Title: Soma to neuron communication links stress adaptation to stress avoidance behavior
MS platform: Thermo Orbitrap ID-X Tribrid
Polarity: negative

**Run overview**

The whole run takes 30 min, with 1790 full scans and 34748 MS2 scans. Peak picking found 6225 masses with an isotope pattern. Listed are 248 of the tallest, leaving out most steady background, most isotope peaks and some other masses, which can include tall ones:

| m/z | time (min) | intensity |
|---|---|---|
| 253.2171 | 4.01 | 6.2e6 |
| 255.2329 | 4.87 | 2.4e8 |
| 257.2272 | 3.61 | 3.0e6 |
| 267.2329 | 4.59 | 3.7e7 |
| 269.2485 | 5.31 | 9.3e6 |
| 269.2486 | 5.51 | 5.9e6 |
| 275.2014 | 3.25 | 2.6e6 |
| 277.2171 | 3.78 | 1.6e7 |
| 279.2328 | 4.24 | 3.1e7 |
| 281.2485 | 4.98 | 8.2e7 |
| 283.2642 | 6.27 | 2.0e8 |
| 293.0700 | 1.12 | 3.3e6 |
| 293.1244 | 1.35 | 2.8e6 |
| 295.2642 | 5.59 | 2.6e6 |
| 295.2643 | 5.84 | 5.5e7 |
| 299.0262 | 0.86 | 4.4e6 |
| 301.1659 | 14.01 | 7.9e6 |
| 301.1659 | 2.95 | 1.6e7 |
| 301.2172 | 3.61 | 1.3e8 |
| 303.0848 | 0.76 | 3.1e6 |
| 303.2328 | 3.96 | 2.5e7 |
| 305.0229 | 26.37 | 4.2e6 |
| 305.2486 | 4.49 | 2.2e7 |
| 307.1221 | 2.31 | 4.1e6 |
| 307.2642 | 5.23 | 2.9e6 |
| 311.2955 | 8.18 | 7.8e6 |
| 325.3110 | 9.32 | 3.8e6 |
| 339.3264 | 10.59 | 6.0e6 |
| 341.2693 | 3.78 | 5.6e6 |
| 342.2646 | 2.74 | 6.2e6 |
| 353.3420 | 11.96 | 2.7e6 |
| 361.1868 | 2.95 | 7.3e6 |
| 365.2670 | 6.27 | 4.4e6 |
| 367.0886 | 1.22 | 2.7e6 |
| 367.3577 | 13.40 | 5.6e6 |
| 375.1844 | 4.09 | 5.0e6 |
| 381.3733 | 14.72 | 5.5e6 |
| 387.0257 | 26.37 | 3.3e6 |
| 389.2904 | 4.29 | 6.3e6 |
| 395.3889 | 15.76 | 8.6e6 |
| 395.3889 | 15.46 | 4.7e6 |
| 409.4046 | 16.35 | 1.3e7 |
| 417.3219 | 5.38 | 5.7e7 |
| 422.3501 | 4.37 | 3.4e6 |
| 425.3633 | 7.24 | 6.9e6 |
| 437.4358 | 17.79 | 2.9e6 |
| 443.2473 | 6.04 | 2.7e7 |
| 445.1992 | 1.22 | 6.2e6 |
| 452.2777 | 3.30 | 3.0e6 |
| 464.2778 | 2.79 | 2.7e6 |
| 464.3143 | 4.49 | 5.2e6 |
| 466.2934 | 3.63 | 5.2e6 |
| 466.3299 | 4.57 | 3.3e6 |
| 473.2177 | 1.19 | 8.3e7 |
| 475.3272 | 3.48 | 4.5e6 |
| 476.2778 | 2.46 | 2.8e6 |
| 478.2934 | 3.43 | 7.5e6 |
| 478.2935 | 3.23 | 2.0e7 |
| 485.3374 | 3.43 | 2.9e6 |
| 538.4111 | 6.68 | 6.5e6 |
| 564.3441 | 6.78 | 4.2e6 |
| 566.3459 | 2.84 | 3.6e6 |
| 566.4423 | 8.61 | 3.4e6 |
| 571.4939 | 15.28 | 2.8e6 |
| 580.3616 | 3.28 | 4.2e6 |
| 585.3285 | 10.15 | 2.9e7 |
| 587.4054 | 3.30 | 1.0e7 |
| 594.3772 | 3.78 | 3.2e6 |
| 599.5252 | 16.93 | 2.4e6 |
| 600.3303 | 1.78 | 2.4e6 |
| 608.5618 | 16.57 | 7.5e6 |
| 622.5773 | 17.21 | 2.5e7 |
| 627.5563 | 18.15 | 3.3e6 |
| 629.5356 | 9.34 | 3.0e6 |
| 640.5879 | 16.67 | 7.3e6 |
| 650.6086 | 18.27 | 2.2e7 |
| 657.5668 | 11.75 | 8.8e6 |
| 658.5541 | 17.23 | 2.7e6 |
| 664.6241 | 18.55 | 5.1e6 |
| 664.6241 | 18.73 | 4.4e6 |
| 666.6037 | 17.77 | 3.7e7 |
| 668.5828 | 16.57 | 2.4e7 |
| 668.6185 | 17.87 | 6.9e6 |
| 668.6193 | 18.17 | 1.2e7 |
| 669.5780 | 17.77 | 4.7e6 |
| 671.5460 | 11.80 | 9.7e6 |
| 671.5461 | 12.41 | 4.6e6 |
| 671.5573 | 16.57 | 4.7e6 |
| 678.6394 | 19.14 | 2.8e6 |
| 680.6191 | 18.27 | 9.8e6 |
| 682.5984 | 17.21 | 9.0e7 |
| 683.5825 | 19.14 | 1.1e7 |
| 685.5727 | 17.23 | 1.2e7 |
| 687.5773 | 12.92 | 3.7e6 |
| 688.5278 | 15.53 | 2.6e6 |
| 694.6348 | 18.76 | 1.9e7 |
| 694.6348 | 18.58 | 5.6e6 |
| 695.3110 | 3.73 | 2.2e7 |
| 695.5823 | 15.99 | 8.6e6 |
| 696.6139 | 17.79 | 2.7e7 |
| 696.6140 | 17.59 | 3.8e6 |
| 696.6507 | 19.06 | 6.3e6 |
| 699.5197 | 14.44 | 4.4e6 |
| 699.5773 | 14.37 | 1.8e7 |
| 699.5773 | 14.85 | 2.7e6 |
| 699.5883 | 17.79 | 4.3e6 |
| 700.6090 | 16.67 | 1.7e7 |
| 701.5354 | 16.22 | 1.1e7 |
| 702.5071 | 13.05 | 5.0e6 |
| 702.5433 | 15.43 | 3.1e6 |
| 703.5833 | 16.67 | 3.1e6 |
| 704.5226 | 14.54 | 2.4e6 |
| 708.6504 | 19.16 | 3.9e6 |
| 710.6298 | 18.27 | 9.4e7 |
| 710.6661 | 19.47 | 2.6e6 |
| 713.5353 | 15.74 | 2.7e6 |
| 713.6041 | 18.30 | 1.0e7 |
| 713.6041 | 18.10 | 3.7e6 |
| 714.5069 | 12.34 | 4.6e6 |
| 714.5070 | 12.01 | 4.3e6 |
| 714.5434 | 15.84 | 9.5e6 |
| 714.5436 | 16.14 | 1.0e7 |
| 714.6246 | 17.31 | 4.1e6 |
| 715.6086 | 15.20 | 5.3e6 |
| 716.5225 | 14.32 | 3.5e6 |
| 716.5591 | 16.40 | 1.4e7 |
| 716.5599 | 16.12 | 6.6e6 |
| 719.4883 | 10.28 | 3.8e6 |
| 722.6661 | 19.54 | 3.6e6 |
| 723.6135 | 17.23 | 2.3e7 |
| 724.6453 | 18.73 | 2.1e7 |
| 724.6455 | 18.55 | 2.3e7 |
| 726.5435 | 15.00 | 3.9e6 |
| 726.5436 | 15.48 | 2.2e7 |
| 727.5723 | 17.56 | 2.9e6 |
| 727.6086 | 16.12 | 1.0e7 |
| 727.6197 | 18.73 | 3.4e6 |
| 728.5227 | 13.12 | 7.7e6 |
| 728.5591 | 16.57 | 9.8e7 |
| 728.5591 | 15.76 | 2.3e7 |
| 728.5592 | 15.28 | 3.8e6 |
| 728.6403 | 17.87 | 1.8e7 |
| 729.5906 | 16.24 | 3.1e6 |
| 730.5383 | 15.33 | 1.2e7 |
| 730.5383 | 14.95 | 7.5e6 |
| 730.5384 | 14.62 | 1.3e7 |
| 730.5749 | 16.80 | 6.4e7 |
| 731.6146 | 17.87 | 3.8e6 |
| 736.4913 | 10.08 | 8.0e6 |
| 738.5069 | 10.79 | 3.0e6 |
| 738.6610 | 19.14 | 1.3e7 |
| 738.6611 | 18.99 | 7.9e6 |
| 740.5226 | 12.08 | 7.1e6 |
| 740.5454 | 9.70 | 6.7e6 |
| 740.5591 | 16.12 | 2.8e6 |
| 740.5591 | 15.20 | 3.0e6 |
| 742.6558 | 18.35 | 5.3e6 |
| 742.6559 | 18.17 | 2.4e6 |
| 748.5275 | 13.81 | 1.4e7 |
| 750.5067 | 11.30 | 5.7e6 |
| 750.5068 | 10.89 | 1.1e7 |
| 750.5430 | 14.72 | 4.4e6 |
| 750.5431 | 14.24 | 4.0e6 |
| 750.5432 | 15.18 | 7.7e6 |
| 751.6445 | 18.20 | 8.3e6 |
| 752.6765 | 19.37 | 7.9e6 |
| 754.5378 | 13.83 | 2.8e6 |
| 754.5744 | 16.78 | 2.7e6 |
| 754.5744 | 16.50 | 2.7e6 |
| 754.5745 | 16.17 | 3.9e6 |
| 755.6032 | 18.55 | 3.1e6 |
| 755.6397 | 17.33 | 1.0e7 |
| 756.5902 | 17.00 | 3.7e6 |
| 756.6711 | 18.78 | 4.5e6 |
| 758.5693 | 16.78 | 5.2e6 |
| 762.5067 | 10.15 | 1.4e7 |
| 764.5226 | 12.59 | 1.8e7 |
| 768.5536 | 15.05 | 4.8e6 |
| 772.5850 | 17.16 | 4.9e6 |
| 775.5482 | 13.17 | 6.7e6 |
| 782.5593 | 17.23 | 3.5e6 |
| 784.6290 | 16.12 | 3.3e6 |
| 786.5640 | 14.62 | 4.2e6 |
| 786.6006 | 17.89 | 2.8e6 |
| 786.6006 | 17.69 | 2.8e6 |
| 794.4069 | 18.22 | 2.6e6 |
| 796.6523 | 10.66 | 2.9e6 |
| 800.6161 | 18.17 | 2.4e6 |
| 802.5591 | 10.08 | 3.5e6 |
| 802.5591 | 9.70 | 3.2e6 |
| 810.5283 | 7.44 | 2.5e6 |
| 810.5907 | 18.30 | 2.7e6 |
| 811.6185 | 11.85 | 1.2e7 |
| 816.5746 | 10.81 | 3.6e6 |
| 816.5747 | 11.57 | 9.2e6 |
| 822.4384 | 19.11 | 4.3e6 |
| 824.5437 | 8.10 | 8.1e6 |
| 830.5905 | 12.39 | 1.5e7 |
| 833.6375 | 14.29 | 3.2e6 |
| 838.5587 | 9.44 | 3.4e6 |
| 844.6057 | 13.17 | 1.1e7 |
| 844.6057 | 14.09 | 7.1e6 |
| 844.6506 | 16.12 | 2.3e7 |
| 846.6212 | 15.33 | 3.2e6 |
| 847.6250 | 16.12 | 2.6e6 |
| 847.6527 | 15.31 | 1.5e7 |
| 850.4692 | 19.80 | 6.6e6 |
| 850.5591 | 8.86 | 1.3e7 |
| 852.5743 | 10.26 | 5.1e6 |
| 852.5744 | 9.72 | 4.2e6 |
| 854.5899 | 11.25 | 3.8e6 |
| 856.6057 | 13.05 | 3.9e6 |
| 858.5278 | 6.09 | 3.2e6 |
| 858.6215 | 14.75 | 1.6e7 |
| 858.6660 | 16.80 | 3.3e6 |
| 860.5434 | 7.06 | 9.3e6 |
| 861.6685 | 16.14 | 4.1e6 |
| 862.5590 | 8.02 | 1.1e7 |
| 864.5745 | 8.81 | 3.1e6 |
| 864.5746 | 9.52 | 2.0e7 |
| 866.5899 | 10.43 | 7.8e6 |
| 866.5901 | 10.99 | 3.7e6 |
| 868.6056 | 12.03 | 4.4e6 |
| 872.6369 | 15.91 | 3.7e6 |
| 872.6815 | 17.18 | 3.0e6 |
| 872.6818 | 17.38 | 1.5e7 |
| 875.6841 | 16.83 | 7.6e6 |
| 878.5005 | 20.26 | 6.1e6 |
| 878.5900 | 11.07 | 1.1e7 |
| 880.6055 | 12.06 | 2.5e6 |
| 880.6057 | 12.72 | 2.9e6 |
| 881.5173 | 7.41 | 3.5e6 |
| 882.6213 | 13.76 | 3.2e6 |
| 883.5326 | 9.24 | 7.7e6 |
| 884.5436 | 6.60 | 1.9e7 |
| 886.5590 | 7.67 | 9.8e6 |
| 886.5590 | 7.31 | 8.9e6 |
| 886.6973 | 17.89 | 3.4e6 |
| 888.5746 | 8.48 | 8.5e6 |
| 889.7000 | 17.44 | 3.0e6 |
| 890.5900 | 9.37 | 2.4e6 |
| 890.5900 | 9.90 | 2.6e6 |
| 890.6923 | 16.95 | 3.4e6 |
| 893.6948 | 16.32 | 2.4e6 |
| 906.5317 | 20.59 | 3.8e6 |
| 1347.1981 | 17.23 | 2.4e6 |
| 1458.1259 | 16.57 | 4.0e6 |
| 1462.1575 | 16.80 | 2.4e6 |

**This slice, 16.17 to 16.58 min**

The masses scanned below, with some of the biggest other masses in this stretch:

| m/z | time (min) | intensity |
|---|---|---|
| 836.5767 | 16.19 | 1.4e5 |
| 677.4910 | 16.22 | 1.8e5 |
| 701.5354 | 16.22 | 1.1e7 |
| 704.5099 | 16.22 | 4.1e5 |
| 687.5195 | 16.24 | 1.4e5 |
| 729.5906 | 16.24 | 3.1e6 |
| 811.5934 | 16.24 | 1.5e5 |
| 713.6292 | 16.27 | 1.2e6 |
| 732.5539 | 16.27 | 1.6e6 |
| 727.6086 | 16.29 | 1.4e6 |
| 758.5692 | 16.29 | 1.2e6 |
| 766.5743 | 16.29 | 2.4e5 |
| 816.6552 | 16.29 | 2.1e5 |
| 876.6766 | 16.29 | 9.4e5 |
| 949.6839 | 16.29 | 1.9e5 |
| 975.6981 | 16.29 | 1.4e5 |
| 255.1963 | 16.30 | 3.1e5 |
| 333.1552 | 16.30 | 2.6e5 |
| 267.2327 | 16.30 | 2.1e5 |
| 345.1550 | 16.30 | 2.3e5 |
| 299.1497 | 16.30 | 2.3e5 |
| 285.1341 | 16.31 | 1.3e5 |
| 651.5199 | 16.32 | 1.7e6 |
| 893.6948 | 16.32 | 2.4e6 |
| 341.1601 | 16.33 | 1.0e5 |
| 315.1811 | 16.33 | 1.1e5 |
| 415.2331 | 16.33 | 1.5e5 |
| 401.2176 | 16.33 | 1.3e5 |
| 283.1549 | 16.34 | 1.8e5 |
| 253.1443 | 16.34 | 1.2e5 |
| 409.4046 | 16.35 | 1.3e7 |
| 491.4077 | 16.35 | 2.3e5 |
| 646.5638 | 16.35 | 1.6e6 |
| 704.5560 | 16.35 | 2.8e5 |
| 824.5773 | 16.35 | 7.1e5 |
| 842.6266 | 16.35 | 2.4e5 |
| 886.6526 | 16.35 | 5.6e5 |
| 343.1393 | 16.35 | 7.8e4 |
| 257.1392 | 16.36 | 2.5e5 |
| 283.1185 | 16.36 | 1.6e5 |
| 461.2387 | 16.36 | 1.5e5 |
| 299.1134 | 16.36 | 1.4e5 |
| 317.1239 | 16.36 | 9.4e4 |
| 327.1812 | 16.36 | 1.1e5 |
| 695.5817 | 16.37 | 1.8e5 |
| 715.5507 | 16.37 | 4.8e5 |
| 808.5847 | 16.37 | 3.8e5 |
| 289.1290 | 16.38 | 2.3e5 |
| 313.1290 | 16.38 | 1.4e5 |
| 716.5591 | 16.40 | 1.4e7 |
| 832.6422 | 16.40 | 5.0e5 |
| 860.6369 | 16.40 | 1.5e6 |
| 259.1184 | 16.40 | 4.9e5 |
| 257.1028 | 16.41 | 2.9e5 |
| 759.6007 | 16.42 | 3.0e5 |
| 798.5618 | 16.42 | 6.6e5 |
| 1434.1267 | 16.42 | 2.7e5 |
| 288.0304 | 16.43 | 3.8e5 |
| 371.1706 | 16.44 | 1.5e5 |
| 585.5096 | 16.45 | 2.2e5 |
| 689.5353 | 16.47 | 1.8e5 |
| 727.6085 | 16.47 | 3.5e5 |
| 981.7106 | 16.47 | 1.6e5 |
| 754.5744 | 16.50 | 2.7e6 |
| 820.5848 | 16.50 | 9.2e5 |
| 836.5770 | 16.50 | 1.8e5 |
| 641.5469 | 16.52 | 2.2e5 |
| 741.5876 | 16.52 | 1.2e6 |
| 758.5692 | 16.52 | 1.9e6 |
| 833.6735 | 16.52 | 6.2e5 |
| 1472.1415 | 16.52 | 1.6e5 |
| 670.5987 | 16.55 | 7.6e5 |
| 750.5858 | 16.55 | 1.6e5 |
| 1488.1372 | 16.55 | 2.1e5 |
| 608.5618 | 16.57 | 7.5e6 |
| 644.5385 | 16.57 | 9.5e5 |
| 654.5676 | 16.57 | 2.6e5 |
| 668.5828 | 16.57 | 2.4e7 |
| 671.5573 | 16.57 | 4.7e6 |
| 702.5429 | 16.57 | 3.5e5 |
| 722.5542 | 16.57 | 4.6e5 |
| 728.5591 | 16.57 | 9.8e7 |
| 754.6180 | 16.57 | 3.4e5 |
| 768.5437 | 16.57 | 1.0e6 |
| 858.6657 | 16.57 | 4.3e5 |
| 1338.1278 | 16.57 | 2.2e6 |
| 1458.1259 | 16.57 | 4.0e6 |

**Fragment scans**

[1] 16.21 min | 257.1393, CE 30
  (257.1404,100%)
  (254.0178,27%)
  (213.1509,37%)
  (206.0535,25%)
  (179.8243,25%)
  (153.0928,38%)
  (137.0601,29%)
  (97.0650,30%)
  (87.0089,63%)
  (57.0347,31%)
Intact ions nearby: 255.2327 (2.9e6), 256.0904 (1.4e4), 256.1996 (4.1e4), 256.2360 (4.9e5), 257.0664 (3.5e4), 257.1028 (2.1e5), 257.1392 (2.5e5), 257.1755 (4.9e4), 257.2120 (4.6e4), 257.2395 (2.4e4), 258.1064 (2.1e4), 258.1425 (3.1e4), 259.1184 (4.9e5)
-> Losses from the precursor: CO2 to 213.1509. Ion formula probably C13H21O5-. Confidence 0.77. The spectrum may be mixed.
Ranked candidates for C13H22O5 [M-H]-: CC(C)OCC(O)CC1(C(=O)O)CCCCC1=O 0.06; CC(C(=O)O)C1CCC2(C)OC1C(O)C(C)(C)O2 (in silico) 0.03; something else 0.91

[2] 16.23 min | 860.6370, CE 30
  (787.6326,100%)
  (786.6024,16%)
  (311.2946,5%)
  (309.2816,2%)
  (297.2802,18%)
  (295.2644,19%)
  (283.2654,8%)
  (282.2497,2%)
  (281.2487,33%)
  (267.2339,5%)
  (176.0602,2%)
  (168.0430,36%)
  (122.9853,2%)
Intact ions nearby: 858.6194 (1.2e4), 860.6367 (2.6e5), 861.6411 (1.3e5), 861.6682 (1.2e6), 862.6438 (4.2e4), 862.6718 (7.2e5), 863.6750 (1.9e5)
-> Fragments: 297.2802 C19H37O2-, 295.2644 C19H35O2-, 281.2487 C18H33O2-, 168.0430 C4H11NO4P-. phosphatidylcholine; PC 37:1; C45H88NO8P; [M+CH3COO]-.

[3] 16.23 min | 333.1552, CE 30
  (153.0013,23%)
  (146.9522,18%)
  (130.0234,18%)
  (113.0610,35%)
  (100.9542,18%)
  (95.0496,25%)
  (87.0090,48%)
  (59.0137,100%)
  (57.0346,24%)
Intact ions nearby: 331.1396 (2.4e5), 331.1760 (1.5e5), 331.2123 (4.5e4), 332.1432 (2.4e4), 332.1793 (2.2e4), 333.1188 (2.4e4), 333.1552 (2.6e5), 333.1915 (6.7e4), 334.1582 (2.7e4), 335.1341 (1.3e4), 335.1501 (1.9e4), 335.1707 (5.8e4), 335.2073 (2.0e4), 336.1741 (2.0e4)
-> The ion is C15H25O8-. Confidence 0.98.

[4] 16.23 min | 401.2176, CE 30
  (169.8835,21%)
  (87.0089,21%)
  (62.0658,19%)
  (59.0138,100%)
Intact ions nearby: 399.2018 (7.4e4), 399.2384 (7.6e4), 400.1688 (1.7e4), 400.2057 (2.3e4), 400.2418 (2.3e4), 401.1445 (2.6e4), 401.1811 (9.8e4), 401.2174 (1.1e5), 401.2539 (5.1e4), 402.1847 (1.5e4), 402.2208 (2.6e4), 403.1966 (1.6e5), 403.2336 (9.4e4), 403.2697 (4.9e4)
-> The ion is C20H33O8-. Confidence 1.00.

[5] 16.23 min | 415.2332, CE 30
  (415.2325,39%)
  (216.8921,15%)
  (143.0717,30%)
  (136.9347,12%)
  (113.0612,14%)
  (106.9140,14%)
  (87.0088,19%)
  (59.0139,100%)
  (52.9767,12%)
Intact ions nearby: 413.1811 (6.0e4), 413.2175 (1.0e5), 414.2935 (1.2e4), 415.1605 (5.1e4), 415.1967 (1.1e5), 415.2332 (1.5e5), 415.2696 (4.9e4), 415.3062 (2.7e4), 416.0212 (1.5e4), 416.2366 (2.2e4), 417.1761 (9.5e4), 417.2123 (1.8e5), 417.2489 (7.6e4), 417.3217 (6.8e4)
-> The ion is C21H35O8-. Confidence 0.98.

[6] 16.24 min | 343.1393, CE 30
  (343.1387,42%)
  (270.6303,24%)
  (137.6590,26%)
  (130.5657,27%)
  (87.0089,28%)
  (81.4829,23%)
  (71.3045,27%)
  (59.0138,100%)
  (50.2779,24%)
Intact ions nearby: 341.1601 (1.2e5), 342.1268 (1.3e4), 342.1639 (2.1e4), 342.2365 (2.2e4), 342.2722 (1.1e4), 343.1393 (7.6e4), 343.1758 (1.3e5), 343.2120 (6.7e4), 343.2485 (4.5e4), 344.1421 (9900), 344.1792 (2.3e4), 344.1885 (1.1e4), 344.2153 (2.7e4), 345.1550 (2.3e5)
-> The ion is C16H23O8-. The spectrum may be mixed.

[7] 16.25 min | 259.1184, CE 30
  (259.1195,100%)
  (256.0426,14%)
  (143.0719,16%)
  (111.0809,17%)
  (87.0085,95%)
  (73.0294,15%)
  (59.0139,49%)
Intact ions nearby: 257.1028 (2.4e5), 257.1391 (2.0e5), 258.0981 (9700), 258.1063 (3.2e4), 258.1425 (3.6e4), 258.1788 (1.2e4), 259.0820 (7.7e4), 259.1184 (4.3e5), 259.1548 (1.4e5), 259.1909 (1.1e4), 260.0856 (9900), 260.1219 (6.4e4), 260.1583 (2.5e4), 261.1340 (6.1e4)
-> The ion is C12H19O6-. Confidence 1.00.

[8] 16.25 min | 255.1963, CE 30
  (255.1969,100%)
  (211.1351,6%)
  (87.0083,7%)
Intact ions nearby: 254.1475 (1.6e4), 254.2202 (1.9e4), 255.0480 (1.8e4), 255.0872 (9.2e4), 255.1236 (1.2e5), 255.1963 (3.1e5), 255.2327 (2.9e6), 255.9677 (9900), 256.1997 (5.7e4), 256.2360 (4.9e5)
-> The ion is C15H27O3-. Confidence 0.98.

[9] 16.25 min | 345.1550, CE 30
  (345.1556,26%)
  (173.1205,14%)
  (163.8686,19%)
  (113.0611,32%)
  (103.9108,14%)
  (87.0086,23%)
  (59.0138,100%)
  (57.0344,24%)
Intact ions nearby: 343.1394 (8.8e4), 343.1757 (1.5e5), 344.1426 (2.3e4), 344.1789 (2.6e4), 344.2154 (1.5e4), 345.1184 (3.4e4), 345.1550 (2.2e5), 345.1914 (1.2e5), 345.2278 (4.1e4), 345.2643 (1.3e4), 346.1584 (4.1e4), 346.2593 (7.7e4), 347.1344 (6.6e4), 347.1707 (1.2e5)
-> The ion is C16H25O8-. Confidence 0.97.

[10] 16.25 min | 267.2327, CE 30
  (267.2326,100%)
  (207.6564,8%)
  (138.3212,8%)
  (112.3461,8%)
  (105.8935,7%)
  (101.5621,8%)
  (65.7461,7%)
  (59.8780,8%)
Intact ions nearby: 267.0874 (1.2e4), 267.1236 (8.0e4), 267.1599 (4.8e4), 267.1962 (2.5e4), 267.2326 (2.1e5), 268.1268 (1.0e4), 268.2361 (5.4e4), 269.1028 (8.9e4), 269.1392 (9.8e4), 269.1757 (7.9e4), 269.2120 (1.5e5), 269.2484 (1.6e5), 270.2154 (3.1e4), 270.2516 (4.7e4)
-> The ion is C17H31O2-. Possibly formed in the source.

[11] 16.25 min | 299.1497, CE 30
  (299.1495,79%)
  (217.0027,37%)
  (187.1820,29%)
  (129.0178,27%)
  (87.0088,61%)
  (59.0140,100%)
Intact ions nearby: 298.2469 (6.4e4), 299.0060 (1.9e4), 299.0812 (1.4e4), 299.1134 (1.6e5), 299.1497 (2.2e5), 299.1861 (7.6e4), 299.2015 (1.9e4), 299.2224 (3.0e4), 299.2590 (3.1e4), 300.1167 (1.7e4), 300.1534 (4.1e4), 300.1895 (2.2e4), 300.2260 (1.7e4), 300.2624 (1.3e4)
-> Fragment formulas: 87.0088 C3H3O3-, 59.0140 C2H3O2-. Ion formula probably C15H23O6-. Confidence 0.64. The spectrum may be mixed.

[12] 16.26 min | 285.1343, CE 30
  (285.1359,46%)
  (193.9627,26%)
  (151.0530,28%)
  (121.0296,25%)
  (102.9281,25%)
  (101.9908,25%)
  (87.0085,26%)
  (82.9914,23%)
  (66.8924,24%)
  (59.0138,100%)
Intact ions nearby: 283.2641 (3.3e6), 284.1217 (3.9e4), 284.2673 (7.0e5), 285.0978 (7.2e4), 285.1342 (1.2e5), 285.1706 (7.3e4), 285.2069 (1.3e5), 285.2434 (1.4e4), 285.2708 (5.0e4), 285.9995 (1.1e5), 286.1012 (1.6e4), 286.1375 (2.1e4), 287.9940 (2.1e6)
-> The ion is C14H21O6-. A better scan would help confirm this. The spectrum may be mixed.

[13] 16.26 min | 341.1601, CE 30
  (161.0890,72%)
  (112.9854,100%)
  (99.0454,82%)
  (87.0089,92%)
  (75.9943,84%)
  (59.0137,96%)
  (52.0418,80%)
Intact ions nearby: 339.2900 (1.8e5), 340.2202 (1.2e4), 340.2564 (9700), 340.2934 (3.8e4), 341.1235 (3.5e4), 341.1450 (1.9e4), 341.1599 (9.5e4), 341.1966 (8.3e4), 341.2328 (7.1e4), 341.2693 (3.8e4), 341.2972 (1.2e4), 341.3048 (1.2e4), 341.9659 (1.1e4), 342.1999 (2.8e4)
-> Ion formula probably C17H25O7-. A better scan would help confirm this. The spectrum may be mixed.

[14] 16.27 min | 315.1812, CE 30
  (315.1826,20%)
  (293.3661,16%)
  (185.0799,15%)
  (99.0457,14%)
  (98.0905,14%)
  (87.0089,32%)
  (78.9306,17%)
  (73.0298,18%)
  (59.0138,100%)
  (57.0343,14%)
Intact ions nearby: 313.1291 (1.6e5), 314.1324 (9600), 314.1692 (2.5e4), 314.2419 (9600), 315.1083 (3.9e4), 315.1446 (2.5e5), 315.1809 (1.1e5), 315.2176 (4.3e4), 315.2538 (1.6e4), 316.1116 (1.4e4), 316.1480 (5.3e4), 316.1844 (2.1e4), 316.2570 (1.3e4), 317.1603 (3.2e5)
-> Fragments: 87.0089 C3H3O3-, 59.0138 C2H3O2-. The ion is C16H27O6-. Confidence 0.99.

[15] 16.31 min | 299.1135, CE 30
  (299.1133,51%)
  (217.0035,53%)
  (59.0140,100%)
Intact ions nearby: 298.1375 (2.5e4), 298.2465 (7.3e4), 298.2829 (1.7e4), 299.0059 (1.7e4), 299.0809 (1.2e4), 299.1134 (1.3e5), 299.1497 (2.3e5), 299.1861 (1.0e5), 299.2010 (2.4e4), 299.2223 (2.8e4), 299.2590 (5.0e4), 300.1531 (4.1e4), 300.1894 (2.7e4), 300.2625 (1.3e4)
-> Ion formula probably C14H19O7-. A better scan would help confirm this. Confidence 0.90. The spectrum may be mixed.

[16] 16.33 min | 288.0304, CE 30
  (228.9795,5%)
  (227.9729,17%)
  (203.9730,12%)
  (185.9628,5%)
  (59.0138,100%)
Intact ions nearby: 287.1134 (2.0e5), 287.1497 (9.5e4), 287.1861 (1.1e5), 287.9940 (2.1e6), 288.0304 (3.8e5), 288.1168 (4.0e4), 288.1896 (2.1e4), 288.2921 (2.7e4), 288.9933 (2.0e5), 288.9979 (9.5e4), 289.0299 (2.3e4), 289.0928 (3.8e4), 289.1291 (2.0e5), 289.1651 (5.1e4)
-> Tentative formulas, best first: C7H15NO7PS- 0.08. The spectrum may be mixed.

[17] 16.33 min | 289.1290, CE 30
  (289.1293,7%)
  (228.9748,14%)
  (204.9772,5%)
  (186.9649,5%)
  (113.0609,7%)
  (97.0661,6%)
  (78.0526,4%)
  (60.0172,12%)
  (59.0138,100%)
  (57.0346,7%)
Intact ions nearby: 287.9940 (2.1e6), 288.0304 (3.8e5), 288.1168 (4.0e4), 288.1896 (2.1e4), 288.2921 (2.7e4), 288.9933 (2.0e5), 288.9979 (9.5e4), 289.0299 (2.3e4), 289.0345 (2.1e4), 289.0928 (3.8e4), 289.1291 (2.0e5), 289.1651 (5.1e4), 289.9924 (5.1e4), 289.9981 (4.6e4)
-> Ion formula probably C13H21O7-. A better scan would help confirm this. Confidence 0.79. The spectrum may be mixed.

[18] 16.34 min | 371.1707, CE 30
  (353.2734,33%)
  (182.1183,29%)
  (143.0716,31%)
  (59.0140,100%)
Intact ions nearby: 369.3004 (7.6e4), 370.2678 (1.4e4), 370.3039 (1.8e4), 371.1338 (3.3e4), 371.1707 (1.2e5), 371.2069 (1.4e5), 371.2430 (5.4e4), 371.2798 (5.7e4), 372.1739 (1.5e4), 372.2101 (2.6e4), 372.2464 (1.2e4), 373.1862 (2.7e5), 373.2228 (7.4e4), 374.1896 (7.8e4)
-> Ion formula probably C18H27O8-. Confidence 0.64. The spectrum may be mixed.

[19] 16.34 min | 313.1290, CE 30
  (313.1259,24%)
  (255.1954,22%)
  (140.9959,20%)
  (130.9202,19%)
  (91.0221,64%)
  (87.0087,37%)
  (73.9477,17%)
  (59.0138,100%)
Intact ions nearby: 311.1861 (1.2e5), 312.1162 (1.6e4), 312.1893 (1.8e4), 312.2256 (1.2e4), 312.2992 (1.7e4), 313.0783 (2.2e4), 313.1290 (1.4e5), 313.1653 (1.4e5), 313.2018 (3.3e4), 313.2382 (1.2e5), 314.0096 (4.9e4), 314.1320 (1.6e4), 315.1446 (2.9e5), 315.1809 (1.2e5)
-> The ion is C15H21O7-. This ion alone may not settle the call. The spectrum may be mixed.

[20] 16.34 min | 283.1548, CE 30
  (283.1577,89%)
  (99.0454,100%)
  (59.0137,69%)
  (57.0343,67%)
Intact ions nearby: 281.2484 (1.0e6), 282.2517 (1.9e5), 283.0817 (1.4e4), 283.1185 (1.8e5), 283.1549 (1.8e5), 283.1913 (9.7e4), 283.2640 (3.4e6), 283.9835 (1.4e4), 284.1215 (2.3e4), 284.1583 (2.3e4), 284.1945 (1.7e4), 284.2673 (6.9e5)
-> Ion C15H23O5-, likely [M-H]- of C15H24O5; structure open. Confidence 0.74. The spectrum may be mixed.

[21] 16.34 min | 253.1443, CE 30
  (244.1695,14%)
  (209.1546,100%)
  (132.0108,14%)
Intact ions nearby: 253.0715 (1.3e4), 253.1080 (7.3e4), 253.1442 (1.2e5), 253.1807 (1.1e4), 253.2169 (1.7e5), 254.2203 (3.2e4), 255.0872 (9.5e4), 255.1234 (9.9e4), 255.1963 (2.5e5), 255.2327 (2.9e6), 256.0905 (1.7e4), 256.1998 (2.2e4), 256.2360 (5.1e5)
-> Losses from the precursor: CO2 to 209.1546. Ion C14H21O4-, likely [M-H]- of C14H22O4; structure open. Confidence 0.89. The spectrum may be mixed.
Ranked candidates for C14H22O4 [M-H]-: C=C1C(=O)OC(CCCCCCCC)C1C(=O)O 0.26; 4-methyl-2-octyl-5-oxo-2H-furan-3-carboxylic acid, CCCCCCCCC1OC(=O)C(C)=C1C(=O)O 0.03; something else 0.71

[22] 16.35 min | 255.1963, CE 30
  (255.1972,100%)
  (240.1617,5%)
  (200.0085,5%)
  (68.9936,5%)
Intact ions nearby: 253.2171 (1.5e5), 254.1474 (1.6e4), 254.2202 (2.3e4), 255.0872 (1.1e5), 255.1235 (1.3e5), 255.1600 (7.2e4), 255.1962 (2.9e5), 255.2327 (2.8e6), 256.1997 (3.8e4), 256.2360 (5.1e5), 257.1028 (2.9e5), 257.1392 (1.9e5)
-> The ion is C15H27O3-. A better scan would help confirm this. The spectrum may be mixed.

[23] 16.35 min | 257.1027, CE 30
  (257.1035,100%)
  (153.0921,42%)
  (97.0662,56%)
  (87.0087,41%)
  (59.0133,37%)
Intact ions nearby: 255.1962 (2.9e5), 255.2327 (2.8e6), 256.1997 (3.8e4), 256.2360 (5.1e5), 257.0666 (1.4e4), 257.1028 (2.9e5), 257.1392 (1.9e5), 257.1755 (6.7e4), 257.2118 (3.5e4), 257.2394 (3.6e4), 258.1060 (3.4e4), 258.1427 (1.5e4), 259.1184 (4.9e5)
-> Ion C12H17O6-, likely [M-H]- of C12H18O6; structure open. Confidence 0.74. The spectrum may be mixed.

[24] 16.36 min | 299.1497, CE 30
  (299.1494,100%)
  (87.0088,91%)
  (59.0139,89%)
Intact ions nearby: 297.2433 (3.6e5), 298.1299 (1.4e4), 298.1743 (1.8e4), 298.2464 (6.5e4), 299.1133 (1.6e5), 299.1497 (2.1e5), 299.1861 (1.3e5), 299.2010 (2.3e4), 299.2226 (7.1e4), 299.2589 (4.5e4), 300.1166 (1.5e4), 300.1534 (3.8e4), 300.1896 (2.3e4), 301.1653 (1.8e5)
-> Ion formula probably C15H23O6-. Confidence 0.81. The spectrum may be mixed.

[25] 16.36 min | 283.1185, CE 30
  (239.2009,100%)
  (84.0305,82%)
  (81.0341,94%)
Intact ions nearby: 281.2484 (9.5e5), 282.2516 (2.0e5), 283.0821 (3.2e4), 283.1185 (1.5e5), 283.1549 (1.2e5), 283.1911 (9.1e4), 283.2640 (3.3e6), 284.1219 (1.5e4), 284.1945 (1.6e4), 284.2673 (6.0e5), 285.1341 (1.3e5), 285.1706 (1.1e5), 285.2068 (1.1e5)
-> Ion formula probably C14H19O6-. A better scan would help confirm this. The spectrum may be mixed.

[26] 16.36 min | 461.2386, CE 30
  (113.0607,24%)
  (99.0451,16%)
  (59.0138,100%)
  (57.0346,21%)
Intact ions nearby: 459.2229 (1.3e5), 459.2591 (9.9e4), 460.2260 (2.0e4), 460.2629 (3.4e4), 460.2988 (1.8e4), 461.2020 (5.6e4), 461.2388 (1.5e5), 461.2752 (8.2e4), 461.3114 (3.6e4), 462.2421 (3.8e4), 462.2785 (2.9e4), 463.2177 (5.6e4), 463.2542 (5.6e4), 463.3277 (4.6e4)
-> Ion formula probably C22H37O10-. Confidence 0.71. The spectrum may be mixed.

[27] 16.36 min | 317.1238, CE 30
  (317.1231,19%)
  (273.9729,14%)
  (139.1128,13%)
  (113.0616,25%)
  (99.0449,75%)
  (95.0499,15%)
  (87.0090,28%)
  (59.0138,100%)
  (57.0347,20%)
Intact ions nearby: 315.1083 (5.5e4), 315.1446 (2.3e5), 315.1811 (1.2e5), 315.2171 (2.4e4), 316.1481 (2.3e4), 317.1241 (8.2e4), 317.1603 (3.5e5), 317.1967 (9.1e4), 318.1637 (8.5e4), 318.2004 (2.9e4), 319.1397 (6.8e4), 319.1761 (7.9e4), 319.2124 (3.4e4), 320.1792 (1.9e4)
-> Ion formula probably C14H21O8-. Confidence 0.57. The spectrum may be mixed.

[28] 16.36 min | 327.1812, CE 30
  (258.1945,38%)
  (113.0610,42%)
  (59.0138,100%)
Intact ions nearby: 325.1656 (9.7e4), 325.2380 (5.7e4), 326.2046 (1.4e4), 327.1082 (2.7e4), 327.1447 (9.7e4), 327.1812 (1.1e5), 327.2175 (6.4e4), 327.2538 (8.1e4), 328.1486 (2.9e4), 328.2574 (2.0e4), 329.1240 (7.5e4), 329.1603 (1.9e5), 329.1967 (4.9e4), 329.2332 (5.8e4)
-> Peaks explained: 113.0610 C6H9O2-, 59.0138 C2H3O2-. Ion formula probably C17H27O6-. Confidence 0.64. The spectrum may be mixed.

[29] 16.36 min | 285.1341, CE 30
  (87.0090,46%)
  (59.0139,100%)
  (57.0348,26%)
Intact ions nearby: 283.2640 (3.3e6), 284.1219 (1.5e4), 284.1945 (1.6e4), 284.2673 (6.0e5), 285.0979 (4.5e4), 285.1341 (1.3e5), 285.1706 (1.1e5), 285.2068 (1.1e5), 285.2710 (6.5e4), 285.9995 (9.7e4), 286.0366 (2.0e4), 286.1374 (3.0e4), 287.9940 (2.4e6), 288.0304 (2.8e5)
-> Ion C14H21O6-, likely [M-H]- of C14H22O6; structure open. Confidence 0.80. The spectrum may be mixed.

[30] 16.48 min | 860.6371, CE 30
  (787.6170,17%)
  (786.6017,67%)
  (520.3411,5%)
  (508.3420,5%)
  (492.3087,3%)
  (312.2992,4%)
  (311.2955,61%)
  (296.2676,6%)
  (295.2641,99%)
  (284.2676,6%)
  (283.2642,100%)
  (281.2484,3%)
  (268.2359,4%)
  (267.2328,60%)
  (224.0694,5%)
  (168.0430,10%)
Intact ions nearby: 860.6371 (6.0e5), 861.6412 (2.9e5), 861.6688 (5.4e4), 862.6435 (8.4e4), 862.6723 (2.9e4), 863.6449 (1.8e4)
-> PC 37:1, C45H88NO8P, [M+CH3COO]-; phosphatidylcholine by its class-specific fragments. Sum composition; the individual chains are not resolved.

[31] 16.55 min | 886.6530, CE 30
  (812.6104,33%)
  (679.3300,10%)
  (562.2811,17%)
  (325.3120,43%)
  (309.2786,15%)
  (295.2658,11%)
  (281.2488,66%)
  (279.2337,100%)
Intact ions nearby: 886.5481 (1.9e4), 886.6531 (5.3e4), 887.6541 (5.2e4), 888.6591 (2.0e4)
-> Peaks explained: 325.3120 C21H41O2-, 281.2488 C18H33O2-, 279.2337 C18H31O2-. Ion C49H93NO10P-, likely [M+CH3COO]- of C47H90NO8P; structure open. Confidence 0.96.

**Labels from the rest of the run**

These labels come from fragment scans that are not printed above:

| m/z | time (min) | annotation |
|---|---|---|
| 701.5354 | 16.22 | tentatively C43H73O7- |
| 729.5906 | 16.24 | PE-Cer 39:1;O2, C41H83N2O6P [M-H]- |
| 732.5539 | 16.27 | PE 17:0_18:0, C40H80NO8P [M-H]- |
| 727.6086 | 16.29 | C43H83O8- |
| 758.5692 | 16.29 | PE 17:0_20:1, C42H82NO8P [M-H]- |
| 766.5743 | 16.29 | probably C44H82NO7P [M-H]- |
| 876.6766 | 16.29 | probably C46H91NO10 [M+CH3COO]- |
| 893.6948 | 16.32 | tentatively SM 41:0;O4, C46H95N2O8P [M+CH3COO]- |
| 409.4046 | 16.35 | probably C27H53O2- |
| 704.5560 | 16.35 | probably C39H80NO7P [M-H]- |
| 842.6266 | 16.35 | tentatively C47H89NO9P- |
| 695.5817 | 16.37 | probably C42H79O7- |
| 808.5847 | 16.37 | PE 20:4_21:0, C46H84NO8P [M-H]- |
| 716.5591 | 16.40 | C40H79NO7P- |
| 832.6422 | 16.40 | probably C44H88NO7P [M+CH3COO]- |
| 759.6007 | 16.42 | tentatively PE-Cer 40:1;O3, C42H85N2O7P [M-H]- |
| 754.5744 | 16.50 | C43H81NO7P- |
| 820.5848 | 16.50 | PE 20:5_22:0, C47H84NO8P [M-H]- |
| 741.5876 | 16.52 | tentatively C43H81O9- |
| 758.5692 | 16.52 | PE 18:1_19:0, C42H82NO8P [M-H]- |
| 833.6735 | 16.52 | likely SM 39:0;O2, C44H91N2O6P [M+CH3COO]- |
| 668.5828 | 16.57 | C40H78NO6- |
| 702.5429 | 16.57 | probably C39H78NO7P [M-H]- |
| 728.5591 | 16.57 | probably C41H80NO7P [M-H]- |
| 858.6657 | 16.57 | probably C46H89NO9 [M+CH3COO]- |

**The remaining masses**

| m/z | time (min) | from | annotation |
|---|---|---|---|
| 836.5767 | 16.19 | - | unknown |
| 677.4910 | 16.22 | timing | probably [M+Cl]- of the molecule that gives 701.5354 (tentatively C41H70O5) |
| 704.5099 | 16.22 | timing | probably [M+NO3]- of the molecule that gives 701.5354 (tentatively C41H70O5) |
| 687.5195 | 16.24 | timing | probably [M+HCOO]- of the molecule that gives 701.5354 (tentatively C41H70O5) |
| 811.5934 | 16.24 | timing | probably [M-H+CH3COONa]- of the molecule that gives 729.5906 (PE-Cer 39:1;O2) |
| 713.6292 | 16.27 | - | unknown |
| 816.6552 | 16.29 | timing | probably [M-H]- of the molecule that gives 876.6766 (C46H91NO10) |
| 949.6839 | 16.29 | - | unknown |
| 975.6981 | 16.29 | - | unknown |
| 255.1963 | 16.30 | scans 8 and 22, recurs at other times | C15H27O3- (perhaps background, or a peak's tail) |
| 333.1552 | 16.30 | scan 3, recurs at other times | C15H25O8- (perhaps background, or a peak's tail) |
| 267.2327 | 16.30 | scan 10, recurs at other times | probably C17H31O2- (perhaps background, or a peak's tail) |
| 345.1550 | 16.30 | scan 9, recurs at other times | C16H25O8- (perhaps background, or a peak's tail) |
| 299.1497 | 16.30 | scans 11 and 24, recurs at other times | tentatively C15H23O6- (the spectrum may be mixed) (perhaps background, or a peak's tail) |
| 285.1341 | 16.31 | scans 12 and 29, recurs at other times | probably C14H22O6 [M-H]- (the spectrum may be mixed) (perhaps background, or a peak's tail) |
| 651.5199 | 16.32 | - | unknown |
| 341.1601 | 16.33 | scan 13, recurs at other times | tentatively C17H25O7- (the spectrum may be mixed) (perhaps background, or a peak's tail) |
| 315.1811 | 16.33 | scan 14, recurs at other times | C16H27O6- (perhaps background, or a peak's tail) |
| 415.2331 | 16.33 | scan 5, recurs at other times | C21H35O8- (perhaps background, or a peak's tail) |
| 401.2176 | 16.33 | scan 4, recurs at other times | C20H33O8- (perhaps background, or a peak's tail) |
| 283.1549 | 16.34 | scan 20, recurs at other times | probably C15H24O5 [M-H]- (the spectrum may be mixed) (perhaps background, or a peak's tail) |
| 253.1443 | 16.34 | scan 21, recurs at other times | probably C14H22O4 [M-H]- (the spectrum may be mixed) (perhaps background, or a peak's tail) |
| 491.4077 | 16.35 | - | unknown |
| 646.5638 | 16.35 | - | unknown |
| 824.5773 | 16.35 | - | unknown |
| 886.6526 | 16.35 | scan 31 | probably C47H90NO8P [M+CH3COO]- |
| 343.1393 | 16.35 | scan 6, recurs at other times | probably C16H23O8- (the spectrum may be mixed) (perhaps background, or a peak's tail) |
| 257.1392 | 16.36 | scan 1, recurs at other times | tentatively C13H21O5- (the spectrum may be mixed) (perhaps background, or a peak's tail) |
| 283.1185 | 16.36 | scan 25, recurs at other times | tentatively C14H19O6- (the spectrum may be mixed) (perhaps background, or a peak's tail) |
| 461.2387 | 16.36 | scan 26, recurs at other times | tentatively C22H37O10- (the spectrum may be mixed) (perhaps background, or a peak's tail) |
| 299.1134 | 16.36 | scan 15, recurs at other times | tentatively C14H19O7- (the spectrum may be mixed) (perhaps background, or a peak's tail) |
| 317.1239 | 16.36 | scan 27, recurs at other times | tentatively C14H21O8- (the spectrum may be mixed) (perhaps background, or a peak's tail) |
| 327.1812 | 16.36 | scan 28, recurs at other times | tentatively C17H27O6- (the spectrum may be mixed) (perhaps background, or a peak's tail) |
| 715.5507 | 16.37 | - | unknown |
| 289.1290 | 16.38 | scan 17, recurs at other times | tentatively C13H21O7- (the spectrum may be mixed) (perhaps background, or a peak's tail) |
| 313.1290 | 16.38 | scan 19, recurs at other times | probably C15H21O7- (the spectrum may be mixed) (perhaps background, or a peak's tail) |
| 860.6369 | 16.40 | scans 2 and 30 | PC 37:1, C45H88NO8P [M+CH3COO]- |
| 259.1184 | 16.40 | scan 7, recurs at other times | C12H19O6- (perhaps background, or a peak's tail) |
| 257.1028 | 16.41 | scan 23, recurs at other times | probably C12H18O6 [M-H]- (the spectrum may be mixed) (perhaps background, or a peak's tail) |
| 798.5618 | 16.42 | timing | probably [M-H+CH3COONa]- of the molecule that gives 716.5591 (C40H80NO7P) |
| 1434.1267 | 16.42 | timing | probably [2M-H]- of the molecule that gives 716.5591 (C40H80NO7P) |
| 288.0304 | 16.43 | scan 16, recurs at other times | unknown (perhaps background, or a peak's tail) |
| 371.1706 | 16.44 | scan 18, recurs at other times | tentatively C18H27O8- (the spectrum may be mixed) (perhaps background, or a peak's tail) |
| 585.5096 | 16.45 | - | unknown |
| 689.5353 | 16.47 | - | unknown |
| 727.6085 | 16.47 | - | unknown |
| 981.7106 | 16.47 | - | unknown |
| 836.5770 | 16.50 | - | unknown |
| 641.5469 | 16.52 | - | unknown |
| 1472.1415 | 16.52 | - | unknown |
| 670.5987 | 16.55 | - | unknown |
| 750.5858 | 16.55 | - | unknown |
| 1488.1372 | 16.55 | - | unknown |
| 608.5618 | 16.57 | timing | probably [M-H]- of the molecule that gives 668.5828 (C38H75NO4) |
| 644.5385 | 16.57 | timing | probably [M+Cl]- of the molecule that gives 668.5828 (C38H75NO4) |
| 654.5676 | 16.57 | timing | probably [M+HCOO]- of the molecule that gives 668.5828 (C38H75NO4) |
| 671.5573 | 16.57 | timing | probably [M+NO3]- of the molecule that gives 668.5828 (C38H75NO4) |
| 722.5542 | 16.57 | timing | probably [M+CF3COO]- of the molecule that gives 668.5828 (C38H75NO4) |
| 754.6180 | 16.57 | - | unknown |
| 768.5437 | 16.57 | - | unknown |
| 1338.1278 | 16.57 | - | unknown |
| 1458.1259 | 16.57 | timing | probably [2M-H]- of the molecule that gives 728.5591 (C41H80NO7P) |

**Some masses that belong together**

- At 16.22 min, 4 masses probably come from one molecule, C41H70O5: 701.5354 [M+CH3COO]-, 687.5195 [M+HCOO]-, 677.4910 [M+Cl]- and 704.5099 [M+NO3]-.
- At 16.24 min, 2 masses probably come from one molecule, PE-Cer 39:1;O2 (C41H83N2O6P): 729.5906 [M-H]- and 811.5934 [M-H+CH3COONa]-.
- At 16.29 min, 2 masses probably come from one molecule, C46H91NO10: 876.6766 [M+CH3COO]- and 816.6552 [M-H]-.
- At 16.40 min, 3 masses probably come from one molecule, C40H80NO7P: 716.5591 [M-H]-, 798.5618 [M-H+CH3COONa]- and 1434.1267 [2M-H]-.
- At 16.57 min, 2 masses probably come from one molecule, C41H80NO7P: 728.5591 [M-H]- and 1458.1259 [2M-H]-.
- At 16.57 min, 6 masses probably come from one molecule, C38H75NO4: 668.5828 [M+CH3COO]-, 608.5618 [M-H]-, 654.5676 [M+HCOO]-, 644.5385 [M+Cl]-, 671.5573 [M+NO3]- and 722.5542 [M+CF3COO]-.